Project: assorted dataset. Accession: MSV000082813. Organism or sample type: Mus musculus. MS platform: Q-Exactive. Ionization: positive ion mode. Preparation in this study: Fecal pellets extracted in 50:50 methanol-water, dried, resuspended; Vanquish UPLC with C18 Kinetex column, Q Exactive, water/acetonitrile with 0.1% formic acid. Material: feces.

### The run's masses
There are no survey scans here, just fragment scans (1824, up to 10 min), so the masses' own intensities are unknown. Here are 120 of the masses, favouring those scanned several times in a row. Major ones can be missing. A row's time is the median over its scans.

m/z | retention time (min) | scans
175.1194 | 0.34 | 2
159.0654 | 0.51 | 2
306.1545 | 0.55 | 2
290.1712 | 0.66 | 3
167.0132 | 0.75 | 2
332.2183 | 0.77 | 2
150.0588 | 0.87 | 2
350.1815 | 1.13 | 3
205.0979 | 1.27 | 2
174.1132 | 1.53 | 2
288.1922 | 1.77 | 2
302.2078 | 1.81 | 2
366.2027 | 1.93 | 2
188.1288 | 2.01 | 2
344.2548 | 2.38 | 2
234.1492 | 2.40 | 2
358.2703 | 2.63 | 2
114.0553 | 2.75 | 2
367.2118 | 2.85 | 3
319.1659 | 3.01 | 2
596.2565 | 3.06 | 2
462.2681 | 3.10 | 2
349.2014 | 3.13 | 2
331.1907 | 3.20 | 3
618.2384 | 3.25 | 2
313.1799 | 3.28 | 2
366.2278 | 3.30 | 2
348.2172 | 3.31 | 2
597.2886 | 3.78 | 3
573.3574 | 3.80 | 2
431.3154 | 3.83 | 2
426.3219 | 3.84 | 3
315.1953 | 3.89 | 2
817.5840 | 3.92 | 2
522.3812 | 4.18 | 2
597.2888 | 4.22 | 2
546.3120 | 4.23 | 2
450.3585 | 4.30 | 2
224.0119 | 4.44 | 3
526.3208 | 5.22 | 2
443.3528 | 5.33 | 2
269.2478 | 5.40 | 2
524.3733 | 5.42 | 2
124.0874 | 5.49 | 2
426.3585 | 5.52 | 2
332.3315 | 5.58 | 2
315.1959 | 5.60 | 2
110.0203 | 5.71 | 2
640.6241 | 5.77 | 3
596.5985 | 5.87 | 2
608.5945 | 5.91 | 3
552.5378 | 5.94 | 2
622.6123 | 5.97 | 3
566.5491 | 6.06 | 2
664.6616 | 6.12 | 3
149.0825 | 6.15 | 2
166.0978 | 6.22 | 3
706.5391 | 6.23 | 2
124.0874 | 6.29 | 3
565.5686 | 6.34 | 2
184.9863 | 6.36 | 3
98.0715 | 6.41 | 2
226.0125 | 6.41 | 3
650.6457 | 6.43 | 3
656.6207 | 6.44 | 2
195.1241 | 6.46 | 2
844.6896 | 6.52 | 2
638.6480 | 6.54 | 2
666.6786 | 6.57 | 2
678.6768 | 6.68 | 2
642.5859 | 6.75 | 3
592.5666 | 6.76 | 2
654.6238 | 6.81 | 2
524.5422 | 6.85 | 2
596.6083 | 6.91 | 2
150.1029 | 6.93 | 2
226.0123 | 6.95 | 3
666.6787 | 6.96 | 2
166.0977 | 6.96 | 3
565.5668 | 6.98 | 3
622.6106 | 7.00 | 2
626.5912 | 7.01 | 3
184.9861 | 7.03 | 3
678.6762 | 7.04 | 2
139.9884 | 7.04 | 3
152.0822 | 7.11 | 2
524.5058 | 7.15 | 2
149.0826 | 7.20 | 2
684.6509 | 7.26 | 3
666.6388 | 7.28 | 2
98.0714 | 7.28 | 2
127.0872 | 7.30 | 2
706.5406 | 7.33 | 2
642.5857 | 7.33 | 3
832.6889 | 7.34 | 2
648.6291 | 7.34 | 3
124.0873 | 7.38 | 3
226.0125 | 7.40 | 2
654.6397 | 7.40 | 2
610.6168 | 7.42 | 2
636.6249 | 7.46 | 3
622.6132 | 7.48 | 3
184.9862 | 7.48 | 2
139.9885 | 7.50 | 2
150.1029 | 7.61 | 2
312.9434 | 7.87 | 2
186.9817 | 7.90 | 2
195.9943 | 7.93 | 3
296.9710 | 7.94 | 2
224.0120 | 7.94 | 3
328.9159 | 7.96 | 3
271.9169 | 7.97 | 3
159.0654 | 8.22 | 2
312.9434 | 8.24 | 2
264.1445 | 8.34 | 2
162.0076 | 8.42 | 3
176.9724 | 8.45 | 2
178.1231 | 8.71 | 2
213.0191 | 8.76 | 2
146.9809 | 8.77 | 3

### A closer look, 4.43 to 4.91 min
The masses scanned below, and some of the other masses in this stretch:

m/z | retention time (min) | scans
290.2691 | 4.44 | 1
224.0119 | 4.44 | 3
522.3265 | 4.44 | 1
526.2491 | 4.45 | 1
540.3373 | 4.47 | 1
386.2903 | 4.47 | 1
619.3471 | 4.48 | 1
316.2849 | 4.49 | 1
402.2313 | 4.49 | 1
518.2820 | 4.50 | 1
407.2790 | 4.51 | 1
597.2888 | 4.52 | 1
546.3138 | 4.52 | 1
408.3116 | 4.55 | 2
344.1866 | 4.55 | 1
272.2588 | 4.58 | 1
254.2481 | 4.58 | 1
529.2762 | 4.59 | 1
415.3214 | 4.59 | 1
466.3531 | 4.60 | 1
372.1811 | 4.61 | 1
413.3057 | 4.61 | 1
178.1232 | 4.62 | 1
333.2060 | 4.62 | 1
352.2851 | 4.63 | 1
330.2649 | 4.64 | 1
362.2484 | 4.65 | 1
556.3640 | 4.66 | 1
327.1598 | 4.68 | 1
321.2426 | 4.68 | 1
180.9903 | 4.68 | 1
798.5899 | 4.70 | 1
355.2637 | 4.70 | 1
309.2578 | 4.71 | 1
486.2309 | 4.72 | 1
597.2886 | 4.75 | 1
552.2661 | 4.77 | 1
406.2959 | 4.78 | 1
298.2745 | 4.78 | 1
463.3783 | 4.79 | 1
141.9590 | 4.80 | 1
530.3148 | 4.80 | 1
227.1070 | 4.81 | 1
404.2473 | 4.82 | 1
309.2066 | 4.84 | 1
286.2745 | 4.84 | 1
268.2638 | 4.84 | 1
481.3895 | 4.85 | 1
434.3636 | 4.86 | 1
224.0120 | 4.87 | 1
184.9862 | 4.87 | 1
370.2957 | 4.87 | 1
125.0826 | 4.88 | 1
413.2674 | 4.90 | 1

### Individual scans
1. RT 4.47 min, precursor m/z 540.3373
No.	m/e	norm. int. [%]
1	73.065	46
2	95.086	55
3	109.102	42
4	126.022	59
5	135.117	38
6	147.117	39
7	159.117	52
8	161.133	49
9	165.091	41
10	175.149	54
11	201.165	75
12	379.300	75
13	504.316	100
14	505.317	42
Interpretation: Composition C29H50NO6S+; not identified further. Another ion of the same compound would help confirm this. Estimated probability 0.95.
Fragment ions:
504.316: C29H46NO4S+ (loss of 2 H2O)
379.300: C27H39O+
201.165: C15H21+
175.149: C13H19+
165.091: C10H13O2+
161.133: C12H17+
159.117: C12H15+
147.117: C11H15+
135.117: C10H15+
126.022: C2H8NO3S+
109.102: C8H13+
95.086: C7H11+
73.065: C4H9O+

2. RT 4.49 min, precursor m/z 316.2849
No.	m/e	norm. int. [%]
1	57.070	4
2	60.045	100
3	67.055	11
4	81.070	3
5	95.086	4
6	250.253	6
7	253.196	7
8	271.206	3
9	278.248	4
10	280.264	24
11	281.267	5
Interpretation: Likely formula C18H37NO3 ([M+H]+, ion C18H38NO3+). Estimated probability 0.98.
Fragment ions:
280.264: C18H34NO+ (loss of 2 H2O)
250.253: C17H32N+
67.055: C5H7+
60.045: C2H6NO+

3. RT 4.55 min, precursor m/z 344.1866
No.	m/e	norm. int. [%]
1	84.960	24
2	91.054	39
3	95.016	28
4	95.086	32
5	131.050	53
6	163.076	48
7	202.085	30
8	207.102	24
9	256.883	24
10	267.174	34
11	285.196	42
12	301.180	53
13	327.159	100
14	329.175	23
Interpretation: Best ion formula, uncertain: C20H26NO4+. Estimated probability 0.86.
Fragment ions:
327.159: C20H23O4+ (loss of NH3)
301.180: C19H25O3+ (loss of HNCO)
267.174: C19H23O+ (loss of CH3NO3)
207.102: C12H15O3+ (loss of C8H11NO)
163.076: C10H11O2+ (loss of C10H15NO2)
131.050: C9H7O+
95.086: C7H11+
91.054: C7H7+

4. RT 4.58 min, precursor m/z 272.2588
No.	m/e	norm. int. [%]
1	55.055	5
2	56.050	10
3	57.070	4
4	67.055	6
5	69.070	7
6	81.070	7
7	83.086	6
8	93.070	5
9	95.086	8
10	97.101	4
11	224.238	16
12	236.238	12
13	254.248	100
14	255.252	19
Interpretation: Level 3: related to SPB 17:1;O2, with -CH2 (-14.0157 Da). 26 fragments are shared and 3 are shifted. Likely C16H33NO2, observed as [M+H]+. Most simply one CH2 fewer (demethylated form or lower homolog), position undetermined. The link is tentative.
Fragment ions:
254.248: C16H32NO+ (loss of H2O)
236.238: C16H30N+ (loss of 2 H2O)
224.238: C15H30N+ (loss of CH4O2)
97.101: C7H13+ (loss of C9H21NO2)
95.086: C7H11+
93.070: C7H9+
83.086: C6H11+ (loss of C10H23NO2)
81.070: C6H9+
69.070: C5H9+
67.055: C5H7+
57.070: C4H9+
56.050: C3H6N+
55.055: C4H7+

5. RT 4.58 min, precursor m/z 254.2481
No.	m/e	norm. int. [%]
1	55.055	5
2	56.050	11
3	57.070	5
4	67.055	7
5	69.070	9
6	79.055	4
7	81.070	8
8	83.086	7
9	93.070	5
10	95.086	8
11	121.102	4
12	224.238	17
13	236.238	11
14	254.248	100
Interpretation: Comes out with scan 4, and together they fit one molecule, C16H33NO2, as [M+H]+ there and [M+H-H2O]+ here. That would make the ion C16H32NO+.
Fragment ions:
254.248: C16H32NO+ precursor
236.238: C16H30N+ (loss of H2O)
224.238: C15H30N+ (loss of CH2O)
121.102: C9H13+
95.086: C7H11+ (loss of C9H21NO)
93.070: C7H9+
83.086: C6H11+ (loss of C10H21NO)
81.070: C6H9+ (loss of C10H23NO)
79.055: C6H7+
69.070: C5H9+ (loss of C11H23NO)
67.055: C5H7+ (loss of C11H25NO)
57.070: C4H9+ (loss of C12H23NO)
56.050: C3H6N+ (loss of C13H26O)
55.055: C4H7+ (loss of C12H25NO)

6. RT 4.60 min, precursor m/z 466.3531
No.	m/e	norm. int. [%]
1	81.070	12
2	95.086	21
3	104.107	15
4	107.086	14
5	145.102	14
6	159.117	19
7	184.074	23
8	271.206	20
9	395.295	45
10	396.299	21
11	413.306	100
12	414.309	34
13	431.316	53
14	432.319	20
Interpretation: Likely formula C27H44O5 ([M+NH4]+, ion C27H48NO5+). Estimated probability 0.97. Likely class: Steroids and steroid derivatives.
Fragment ions:
431.316: C27H43O4+ (loss of H2O + NH3)
413.306: C27H41O3+ (loss of 2 H2O + NH3)
395.295: C27H39O2+
159.117: C12H15+
145.102: C11H13+
107.086: C8H11+
95.086: C7H11+
81.070: C6H9+
Candidates for C27H44O5 [M+NH4]+, with the chance of each:
0.12 CC(=CCCC(C)C1CCC2C3C(O)CC4CC(O)CCC4(C)C3CC(O)C12C)C(=O)O
0.07 CC(CCC(O)C(C)C(=O)O)C1CCC2C3C(O)C=C4CC(O)CCC4(C)C3CCC12C
0.81 other

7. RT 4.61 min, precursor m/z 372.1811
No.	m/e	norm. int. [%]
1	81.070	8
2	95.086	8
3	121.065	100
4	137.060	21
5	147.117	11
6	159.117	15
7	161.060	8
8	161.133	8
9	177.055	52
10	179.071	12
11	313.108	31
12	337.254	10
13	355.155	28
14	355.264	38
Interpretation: Best ion formula, uncertain: C21H26NO5+. Estimated probability 0.89.
Fragment ions:
355.155: C21H23O5+ (loss of NH3)
313.108: C18H17O5+ (loss of C3H9N)
179.071: C10H11O3+ (loss of C11H15NO2)
177.055: C10H9O3+ (loss of C11H17NO2)
161.133: C12H17+
161.060: C10H9O2+
159.117: C12H15+
147.117: C11H15+
137.060: C8H9O2+
121.065: C8H9O+
95.086: C7H11+
81.070: C6H9+

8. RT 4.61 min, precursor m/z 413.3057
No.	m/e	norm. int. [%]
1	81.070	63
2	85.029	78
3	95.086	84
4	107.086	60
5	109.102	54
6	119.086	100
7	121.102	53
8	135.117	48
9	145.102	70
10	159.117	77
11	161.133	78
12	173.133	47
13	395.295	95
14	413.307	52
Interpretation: Comes out with scan 6, and together they fit one molecule, C27H44O5, as [M+NH4]+ there and [M+H-2H2O]+ here. The ion is then C27H41O3+.
Fragment ions:
413.307: C27H41O3+ precursor
395.295: C27H39O2+ (loss of H2O)
173.133: C13H17+
161.133: C12H17+
159.117: C12H15+
145.102: C11H13+
135.117: C10H15+
121.102: C9H13+
119.086: C9H11+
109.102: C8H13+
107.086: C8H11+
95.086: C7H11+
85.029: C4H5O2+
81.070: C6H9+

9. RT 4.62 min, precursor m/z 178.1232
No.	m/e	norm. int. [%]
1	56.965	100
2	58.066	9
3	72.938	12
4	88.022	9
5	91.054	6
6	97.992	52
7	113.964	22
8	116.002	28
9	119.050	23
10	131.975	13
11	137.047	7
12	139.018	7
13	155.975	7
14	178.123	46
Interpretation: Best ion formula, uncertain: C11H16NO+. The call may need more than this one scan. Some main peaks are unassigned, so the spectrum may be mixed.

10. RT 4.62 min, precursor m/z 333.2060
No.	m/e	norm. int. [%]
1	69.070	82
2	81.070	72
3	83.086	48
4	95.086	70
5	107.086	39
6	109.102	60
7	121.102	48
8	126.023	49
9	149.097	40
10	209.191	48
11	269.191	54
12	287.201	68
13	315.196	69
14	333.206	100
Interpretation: Composition C20H29O4+; not identified further. Estimated probability 1.00.
Fragment ions:
333.206: C20H29O4+ precursor
315.196: C20H27O3+ (loss of H2O)
287.201: C19H27O2+ (loss of CH2O2)
269.191: C19H25O+ (loss of CH2O2 + H2O)
209.191: C14H25O+ (loss of C6H4O3)
149.097: C10H13O+ (loss of C10H16O3)
121.102: C9H13+
109.102: C8H13+
107.086: C8H11+
95.086: C7H11+
83.086: C6H11+
81.070: C6H9+
69.070: C5H9+

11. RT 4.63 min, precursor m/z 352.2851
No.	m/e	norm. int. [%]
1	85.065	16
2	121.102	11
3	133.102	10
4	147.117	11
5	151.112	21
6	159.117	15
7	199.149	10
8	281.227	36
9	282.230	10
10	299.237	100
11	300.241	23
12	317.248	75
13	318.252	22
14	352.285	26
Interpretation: Likely formula C21H34O3 ([M+NH4]+, ion C21H38NO3+). Estimated probability 0.93. Likely class: Steroids and steroid derivatives.
Fragment ions:
352.285: C21H38NO3+ precursor
317.248: C21H33O2+ (loss of H2O + NH3)
299.237: C21H31O+ (loss of 2 H2O + NH3)
281.227: C21H29+
159.117: C12H15+
151.112: C10H15O+
147.117: C11H15+
133.102: C10H13+
121.102: C9H13+
85.065: C5H9O+
Candidates for C21H34O3 [M+NH4]+, with the chance of each:
0.14 5alpha-pregnan-3alpha,11beta-diol-20-one, CC(=O)C1CCC2C3CCC4CC(O)CCC4(C)C3C(O)CC12C
0.10 CC(=O)C1CCC2C3CC(O)C4CC(O)CCC4(C)C3CCC12C
0.04 3alpha,12alpha-Dihydroxy-5beta-pregnan-20-one, CC(=O)C1CCC2C3CCC4CC(O)CCC4(C)C3CC(O)C12C
0.04 CC(=O)C1(O)CCC2C3CCC4CC(O)CCC4(C)C3CCC21C
0.68 other

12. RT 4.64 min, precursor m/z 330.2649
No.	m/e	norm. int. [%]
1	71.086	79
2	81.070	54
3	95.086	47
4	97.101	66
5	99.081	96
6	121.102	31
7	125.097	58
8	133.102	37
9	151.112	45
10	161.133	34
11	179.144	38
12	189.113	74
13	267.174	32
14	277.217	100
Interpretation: Likely formula C18H32O4 ([M+NH4]+, ion C18H36NO4+). Estimated probability 0.96. Likely class: Fatty Acyls.
Fragment ions:
277.217: C18H29O2+ (loss of 2 H2O + NH3)
189.113: C9H17O4+ (loss of C9H19N)
179.144: C12H19O+
161.133: C12H17+
151.112: C10H15O+
133.102: C10H13+
125.097: C8H13O+
121.102: C9H13+
99.081: C6H11O+
97.101: C7H13+
95.086: C7H11+
81.070: C6H9+
71.086: C5H11+

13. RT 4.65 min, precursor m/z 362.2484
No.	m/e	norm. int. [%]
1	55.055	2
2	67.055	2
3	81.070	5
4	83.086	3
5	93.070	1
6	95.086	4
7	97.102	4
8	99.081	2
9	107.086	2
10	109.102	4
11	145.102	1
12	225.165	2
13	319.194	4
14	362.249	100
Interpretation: Best ion formula, uncertain: C25H32NO+. Estimated probability 0.77.
Fragment ions:
362.249: C25H32NO+ precursor
319.194: C22H25NO+•
225.165: C17H21+ (loss of C8H11NO)
145.102: C11H13+
109.102: C8H13+
107.086: C8H11+
99.081: C6H11O+
97.102: C7H13+
95.086: C7H11+
93.070: C7H9+
83.086: C6H11+
81.070: C6H9+
67.055: C5H7+
55.055: C4H7+
Candidates for C25H31NO [M+H]+, with the chance of each:
0.10 Cc1ccc2c(oc3ccccc32)c1N1C(C)C(C)(C)CC12CCCCC2
0.90 other

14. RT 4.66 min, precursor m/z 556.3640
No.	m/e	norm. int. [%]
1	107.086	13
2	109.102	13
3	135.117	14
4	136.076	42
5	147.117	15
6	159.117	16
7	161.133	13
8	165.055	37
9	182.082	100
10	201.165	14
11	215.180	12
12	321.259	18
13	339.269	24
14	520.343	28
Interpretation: [M+H]+ of C33H49NO6: Tyr-DCA, CC(CCC(=O)NC(Cc1ccc(O)cc1)C(=O)O)C1CCC2C3CCC4CC(O)CCC4(C)C3CC(O)C12C, or an isomer much like it. Estimated probability 0.97. Likely class: Steroids and steroid derivatives.
Fragment ions:
520.343: C33H46NO4+ (loss of 2 H2O)
339.269: C24H35O+
321.259: C24H33+
215.180: C16H23+
201.165: C15H21+
182.082: C9H12NO3+
165.055: C9H9O3+
161.133: C12H17+
159.117: C12H15+
147.117: C11H15+
136.076: C8H10NO+
135.117: C10H15+
109.102: C8H13+
107.086: C8H11+
Candidates for C33H49NO6 [M+H]+, with the chance of each:
0.43 Tyr-DCA, CC(CCC(=O)NC(Cc1ccc(O)cc1)C(=O)O)C1CCC2C3CCC4CC(O)CCC4(C)C3CC(O)C12C
0.08 Tyr-CDCA, CC(CCC(=O)NC(Cc1ccc(O)cc1)C(=O)O)C1CCC2C3C(O)CC4CC(O)CCC4(C)C3CCC12C
0.49 other

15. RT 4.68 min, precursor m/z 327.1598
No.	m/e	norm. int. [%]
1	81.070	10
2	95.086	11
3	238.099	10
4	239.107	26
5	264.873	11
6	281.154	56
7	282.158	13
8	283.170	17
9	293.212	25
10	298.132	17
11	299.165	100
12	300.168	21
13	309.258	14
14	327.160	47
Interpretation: Composition C20H23O4+; not identified further. Estimated probability 1.00.
Fragment ions:
327.160: C20H23O4+ precursor
299.165: C19H23O3+ (loss of CO)
283.170: C19H23O2+ (loss of CO2)
281.154: C19H21O2+ (loss of CH2O2)
239.107: C16H15O2+ (loss of C4H8O2)
95.086: C7H11+
81.070: C6H9+
Candidates for C20H22O4 [M+H]+, with the chance of each:
0.28 triptonolide, CC(C)c1ccc2c(c1O)C(=O)CC1C3=C(CCC21C)C(=O)OC3
0.11 CC(C)c1cc2c(cc1O)C1(C)CCCC3(C)C(=O)OC(=C31)C2=O
0.07 CC(C)c1ccc2c(c1O)C(=O)CC1C3=C(CCC21C)COC3=O
0.04 Triptoquinonide, CC(C)C1=CC(=O)C2=C(CCC3C4=C(CCC23C)C(=O)OC4)C1=O
0.50 other

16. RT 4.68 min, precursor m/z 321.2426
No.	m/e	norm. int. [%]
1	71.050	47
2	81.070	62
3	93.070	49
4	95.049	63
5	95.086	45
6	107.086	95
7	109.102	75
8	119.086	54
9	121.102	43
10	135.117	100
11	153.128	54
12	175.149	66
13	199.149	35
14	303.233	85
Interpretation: Likely formula C20H32O3 ([M+H]+, ion C20H33O3+). Estimated probability 0.77.
Fragment ions:
303.233: C20H31O2+ (loss of H2O)
175.149: C13H19+ (loss of C7H14O3)
153.128: C10H17O+ (loss of C10H16O2)
135.117: C10H15+ (loss of C10H18O3)
121.102: C9H13+
119.086: C9H11+
109.102: C8H13+
107.086: C8H11+
95.086: C7H11+
95.049: C6H7O+
93.070: C7H9+
81.070: C6H9+
71.050: C4H7O+

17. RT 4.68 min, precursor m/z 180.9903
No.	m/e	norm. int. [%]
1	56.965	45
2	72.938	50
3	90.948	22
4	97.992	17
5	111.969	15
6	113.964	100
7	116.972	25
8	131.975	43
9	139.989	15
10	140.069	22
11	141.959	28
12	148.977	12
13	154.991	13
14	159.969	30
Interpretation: Likely inorganic or metal-containing ion. Estimated probability 0.80.

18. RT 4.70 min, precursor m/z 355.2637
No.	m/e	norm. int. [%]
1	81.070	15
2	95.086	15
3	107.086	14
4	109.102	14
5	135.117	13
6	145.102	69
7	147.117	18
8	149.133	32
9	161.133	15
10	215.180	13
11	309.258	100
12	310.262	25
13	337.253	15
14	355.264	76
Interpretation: Composition C24H35O2+; not identified further. Estimated probability 1.00. Likely class: Steroids and steroid derivatives. May be an in-source fragment.
Fragment ions:
355.264: C24H35O2+ precursor
337.253: C24H33O+ (loss of H2O)
309.258: C23H33+ (loss of CH2O2)
215.180: C16H23+ (loss of C8H12O2)
161.133: C12H17+ (loss of C12H18O2)
149.133: C11H17+
147.117: C11H15+
145.102: C11H13+
135.117: C10H15+
109.102: C8H13+
107.086: C8H11+
95.086: C7H11+
81.070: C6H9+

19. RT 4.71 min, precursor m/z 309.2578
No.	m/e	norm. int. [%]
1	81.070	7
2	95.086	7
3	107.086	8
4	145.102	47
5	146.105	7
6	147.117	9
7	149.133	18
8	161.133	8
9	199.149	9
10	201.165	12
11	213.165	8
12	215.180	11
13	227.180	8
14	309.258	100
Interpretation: Composition C23H33+; not identified further. May be an in-source fragment. Estimated probability 0.98.
Fragment ions:
309.258: C23H33+ precursor
227.180: C17H23+ (loss of C6H10)
215.180: C16H23+ (loss of C7H10)
213.165: C16H21+ (loss of C7H12)
201.165: C15H21+ (loss of C8H12)
199.149: C15H19+ (loss of C8H14)
161.133: C12H17+ (loss of C11H16)
149.133: C11H17+ (loss of C12H16)
147.117: C11H15+ (loss of C12H18)
145.102: C11H13+ (loss of C12H20)
107.086: C8H11+
95.086: C7H11+
81.070: C6H9+

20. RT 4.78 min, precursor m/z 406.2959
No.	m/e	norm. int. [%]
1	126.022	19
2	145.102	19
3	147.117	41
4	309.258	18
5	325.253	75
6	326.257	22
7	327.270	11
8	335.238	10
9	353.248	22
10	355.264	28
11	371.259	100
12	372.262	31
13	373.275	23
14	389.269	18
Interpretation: Composition C24H40NO4+; not identified further. Estimated probability 1.00. Likely class: Steroids and steroid derivatives.
Fragment ions:
389.269: C24H37O4+ (loss of NH3)
371.259: C24H35O3+ (loss of H2O + NH3)
353.248: C24H33O2+ (loss of 2 H2O + NH3)
335.238: C24H31O+
327.270: C23H35O+ (loss of CH5NO3)
325.253: C23H33O+
309.258: C23H33+
147.117: C11H15+
145.102: C11H13+

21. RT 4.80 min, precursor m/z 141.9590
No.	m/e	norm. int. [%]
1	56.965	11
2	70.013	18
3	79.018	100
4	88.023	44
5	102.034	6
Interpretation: Unknown.

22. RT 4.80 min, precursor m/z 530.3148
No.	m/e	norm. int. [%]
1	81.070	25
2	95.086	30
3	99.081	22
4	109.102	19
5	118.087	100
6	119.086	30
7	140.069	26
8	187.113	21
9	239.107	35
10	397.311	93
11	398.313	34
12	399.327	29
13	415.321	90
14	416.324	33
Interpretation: Fragments with one fitting formula: 119.086 C9H11+, 118.087 C5H12NO2+, 109.102 C8H13+, 99.081 C6H11O+, 95.086 C7H11+, 81.070 C6H9+.

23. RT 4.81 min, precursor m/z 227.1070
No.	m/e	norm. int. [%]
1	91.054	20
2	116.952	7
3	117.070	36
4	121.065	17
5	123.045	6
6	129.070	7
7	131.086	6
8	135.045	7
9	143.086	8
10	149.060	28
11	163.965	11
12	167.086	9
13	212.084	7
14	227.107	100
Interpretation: Composition C15H15O2+; not identified further. Estimated probability 1.00.
Fragment ions:
227.107: C15H15O2+ precursor
212.084: C14H12O2+•
167.086: C13H11+ (loss of C2H4O2)
149.060: C9H9O2+ (loss of C6H6)
143.086: C11H11+ (loss of C4H4O2)
135.045: C8H7O2+ (loss of C7H8)
131.086: C10H11+ (loss of C5H4O2)
129.070: C10H9+ (loss of C5H6O2)
123.045: C7H7O2+ (loss of C8H8)
121.065: C8H9O+ (loss of C7H6O)
117.070: C9H9+ (loss of C6H6O2)
91.054: C7H7+ (loss of C8H8O2)

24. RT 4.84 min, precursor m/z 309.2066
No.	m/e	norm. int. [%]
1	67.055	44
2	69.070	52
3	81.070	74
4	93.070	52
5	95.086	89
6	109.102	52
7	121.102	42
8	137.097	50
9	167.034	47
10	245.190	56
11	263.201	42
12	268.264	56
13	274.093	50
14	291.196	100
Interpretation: Composition C18H29O4+; not identified further. Estimated probability 0.99.
Fragment ions:
291.196: C18H27O3+ (loss of H2O)
263.201: C17H27O2+ (loss of CH2O2)
245.190: C17H25O+ (loss of CH2O2 + H2O)
167.034: C8H7O4+ (loss of C10H22)
137.097: C9H13O+ (loss of C9H16O3)
121.102: C9H13+ (loss of C9H16O4)
109.102: C8H13+
95.086: C7H11+
93.070: C7H9+
81.070: C6H9+
69.070: C5H9+
67.055: C5H7+

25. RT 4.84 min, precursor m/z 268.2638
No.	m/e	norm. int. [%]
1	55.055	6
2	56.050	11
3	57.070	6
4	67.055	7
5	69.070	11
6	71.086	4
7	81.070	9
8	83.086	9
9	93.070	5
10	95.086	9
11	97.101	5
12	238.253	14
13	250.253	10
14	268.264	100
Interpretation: Composition C17H34NO+; not identified further. Estimated probability 1.00.
Fragment ions:
268.264: C17H34NO+ precursor
250.253: C17H32N+ (loss of H2O)
238.253: C16H32N+ (loss of CH2O)
97.101: C7H13+ (loss of C10H21NO)
95.086: C7H11+ (loss of C10H23NO)
93.070: C7H9+
83.086: C6H11+ (loss of C11H23NO)
81.070: C6H9+ (loss of C11H25NO)
71.086: C5H11+ (loss of C12H23NO)
69.070: C5H9+ (loss of C12H25NO)
67.055: C5H7+
57.070: C4H9+
56.050: C3H6N+
55.055: C4H7+

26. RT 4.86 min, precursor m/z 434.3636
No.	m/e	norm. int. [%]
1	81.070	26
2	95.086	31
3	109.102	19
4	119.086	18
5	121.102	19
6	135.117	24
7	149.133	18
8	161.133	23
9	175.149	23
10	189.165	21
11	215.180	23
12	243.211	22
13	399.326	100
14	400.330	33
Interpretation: Composition C27H48NO3+; not identified further. Estimated probability 1.00. Likely class: Steroids and steroid derivatives.
Fragment ions:
399.326: C27H43O2+ (loss of H2O + NH3)
243.211: C18H27+ (loss of C9H21NO3)
215.180: C16H23+
189.165: C14H21+
175.149: C13H19+
161.133: C12H17+
149.133: C11H17+
135.117: C10H15+
121.102: C9H13+
119.086: C9H11+
109.102: C8H13+
95.086: C7H11+
81.070: C6H9+

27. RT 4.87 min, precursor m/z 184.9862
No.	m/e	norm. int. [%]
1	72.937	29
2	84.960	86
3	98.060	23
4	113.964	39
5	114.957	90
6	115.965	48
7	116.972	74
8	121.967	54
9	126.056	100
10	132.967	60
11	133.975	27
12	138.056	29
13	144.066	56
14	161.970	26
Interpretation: Likely inorganic or metal-containing ion. Estimated probability 0.65.

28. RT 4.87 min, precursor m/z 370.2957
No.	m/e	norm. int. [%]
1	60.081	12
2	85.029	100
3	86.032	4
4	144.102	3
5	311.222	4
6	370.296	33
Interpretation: Level 3: CAR 14:1 | C21H39NO4 | [M+H]+. Double-bond position and branching are not determined.
Fragment ions:
370.296: C21H40NO4+ precursor
311.222: C18H31O4+ (loss of C3H9N)
85.029: C4H5O2+
60.081: C3H10N+

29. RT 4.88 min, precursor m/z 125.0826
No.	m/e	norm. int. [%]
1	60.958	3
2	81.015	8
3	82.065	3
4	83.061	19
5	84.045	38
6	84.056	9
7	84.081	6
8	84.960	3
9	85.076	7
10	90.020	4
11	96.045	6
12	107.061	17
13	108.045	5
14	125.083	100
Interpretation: Best ion formula, uncertain: C5H9N4+. The call may need more than this one scan.

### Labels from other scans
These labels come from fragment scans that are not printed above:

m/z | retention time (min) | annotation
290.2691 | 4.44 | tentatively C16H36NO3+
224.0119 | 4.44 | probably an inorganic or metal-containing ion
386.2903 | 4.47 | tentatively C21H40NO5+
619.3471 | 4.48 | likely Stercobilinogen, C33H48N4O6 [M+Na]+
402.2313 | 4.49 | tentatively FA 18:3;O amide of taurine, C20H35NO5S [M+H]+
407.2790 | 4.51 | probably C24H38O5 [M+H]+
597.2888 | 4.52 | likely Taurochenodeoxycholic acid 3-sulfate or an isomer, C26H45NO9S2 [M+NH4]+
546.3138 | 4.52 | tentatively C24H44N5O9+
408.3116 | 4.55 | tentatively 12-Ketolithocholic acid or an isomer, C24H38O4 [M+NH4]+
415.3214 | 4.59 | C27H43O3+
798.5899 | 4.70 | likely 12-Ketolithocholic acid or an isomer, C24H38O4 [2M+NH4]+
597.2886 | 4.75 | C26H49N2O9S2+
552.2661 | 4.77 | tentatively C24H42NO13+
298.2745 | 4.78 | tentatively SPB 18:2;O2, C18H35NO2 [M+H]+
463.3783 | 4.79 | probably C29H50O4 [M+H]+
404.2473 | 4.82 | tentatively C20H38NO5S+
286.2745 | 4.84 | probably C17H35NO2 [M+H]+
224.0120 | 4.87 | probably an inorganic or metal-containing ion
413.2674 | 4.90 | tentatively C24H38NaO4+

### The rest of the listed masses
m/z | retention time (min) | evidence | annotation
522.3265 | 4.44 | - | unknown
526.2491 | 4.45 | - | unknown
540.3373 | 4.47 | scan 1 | probably C29H50NO6S+
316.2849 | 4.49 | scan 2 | probably C18H37NO3 [M+H]+
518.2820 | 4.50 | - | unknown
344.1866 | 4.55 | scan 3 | tentatively C20H26NO4+
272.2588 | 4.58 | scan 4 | probably C16H33NO2 [M+H]+
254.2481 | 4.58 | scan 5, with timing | probably [M+H-H2O]+ of the molecule that gives 272.2588 (C16H33NO2)
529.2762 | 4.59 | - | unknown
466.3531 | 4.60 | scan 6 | probably C27H44O5 [M+NH4]+
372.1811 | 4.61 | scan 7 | tentatively C21H26NO5+
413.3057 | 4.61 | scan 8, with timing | probably [M+H-2H2O]+ of the molecule that gives 466.3531 (C27H44O5)
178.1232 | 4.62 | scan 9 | tentatively C11H16NO+ (the spectrum may be mixed)
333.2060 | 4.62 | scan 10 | C20H29O4+
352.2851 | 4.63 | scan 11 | probably C21H34O3 [M+NH4]+
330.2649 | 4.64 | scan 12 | probably C18H32O4 [M+NH4]+
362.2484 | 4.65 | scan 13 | tentatively C25H32NO+
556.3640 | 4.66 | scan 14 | Tyr-DCA or an isomer, C33H49NO6 [M+H]+
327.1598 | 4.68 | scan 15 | C20H23O4+
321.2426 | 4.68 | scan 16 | probably C20H32O3 [M+H]+
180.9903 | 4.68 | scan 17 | probably an inorganic or metal-containing ion
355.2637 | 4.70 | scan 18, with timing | probably [M+H-2H2O]+ of the molecule that gives 798.5899 (likely 12-Ketolithocholic acid or an isomer)
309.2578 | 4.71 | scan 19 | probably C23H33+
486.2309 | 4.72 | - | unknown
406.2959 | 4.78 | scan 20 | C24H40NO4+
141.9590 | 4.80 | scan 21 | unknown
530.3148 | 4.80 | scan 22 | unknown
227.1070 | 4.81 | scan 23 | C15H15O2+
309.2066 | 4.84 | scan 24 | C18H29O4+
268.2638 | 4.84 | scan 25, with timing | probably [M+H-H2O]+ of the molecule that gives 286.2745 (C17H35NO2)
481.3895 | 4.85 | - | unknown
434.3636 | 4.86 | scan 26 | C27H48NO3+
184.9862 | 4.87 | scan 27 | probably an inorganic or metal-containing ion
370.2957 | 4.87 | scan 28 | CAR 14:1, C21H39NO4 [M+H]+
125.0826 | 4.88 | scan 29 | tentatively C5H9N4+

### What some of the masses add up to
- At 4.58 min, 2 masses probably come from one molecule, C16H33NO2: 272.2588 [M+H]+ and 254.2481 [M+H-H2O]+.
- At 4.60 min, 2 masses probably come from one molecule, C27H44O5: 466.3531 [M+NH4]+ and 413.3057 [M+H-2H2O]+.
- At 4.70 min, 2 masses probably come from one molecule, likely 12-Ketolithocholic acid or an isomer (C24H38O4): 798.5899 [2M+NH4]+ and 355.2637 [M+H-2H2O]+.
- At 4.84 min, 2 masses probably come from one molecule, C17H35NO2: 286.2745 [M+H]+ and 268.2638 [M+H-H2O]+.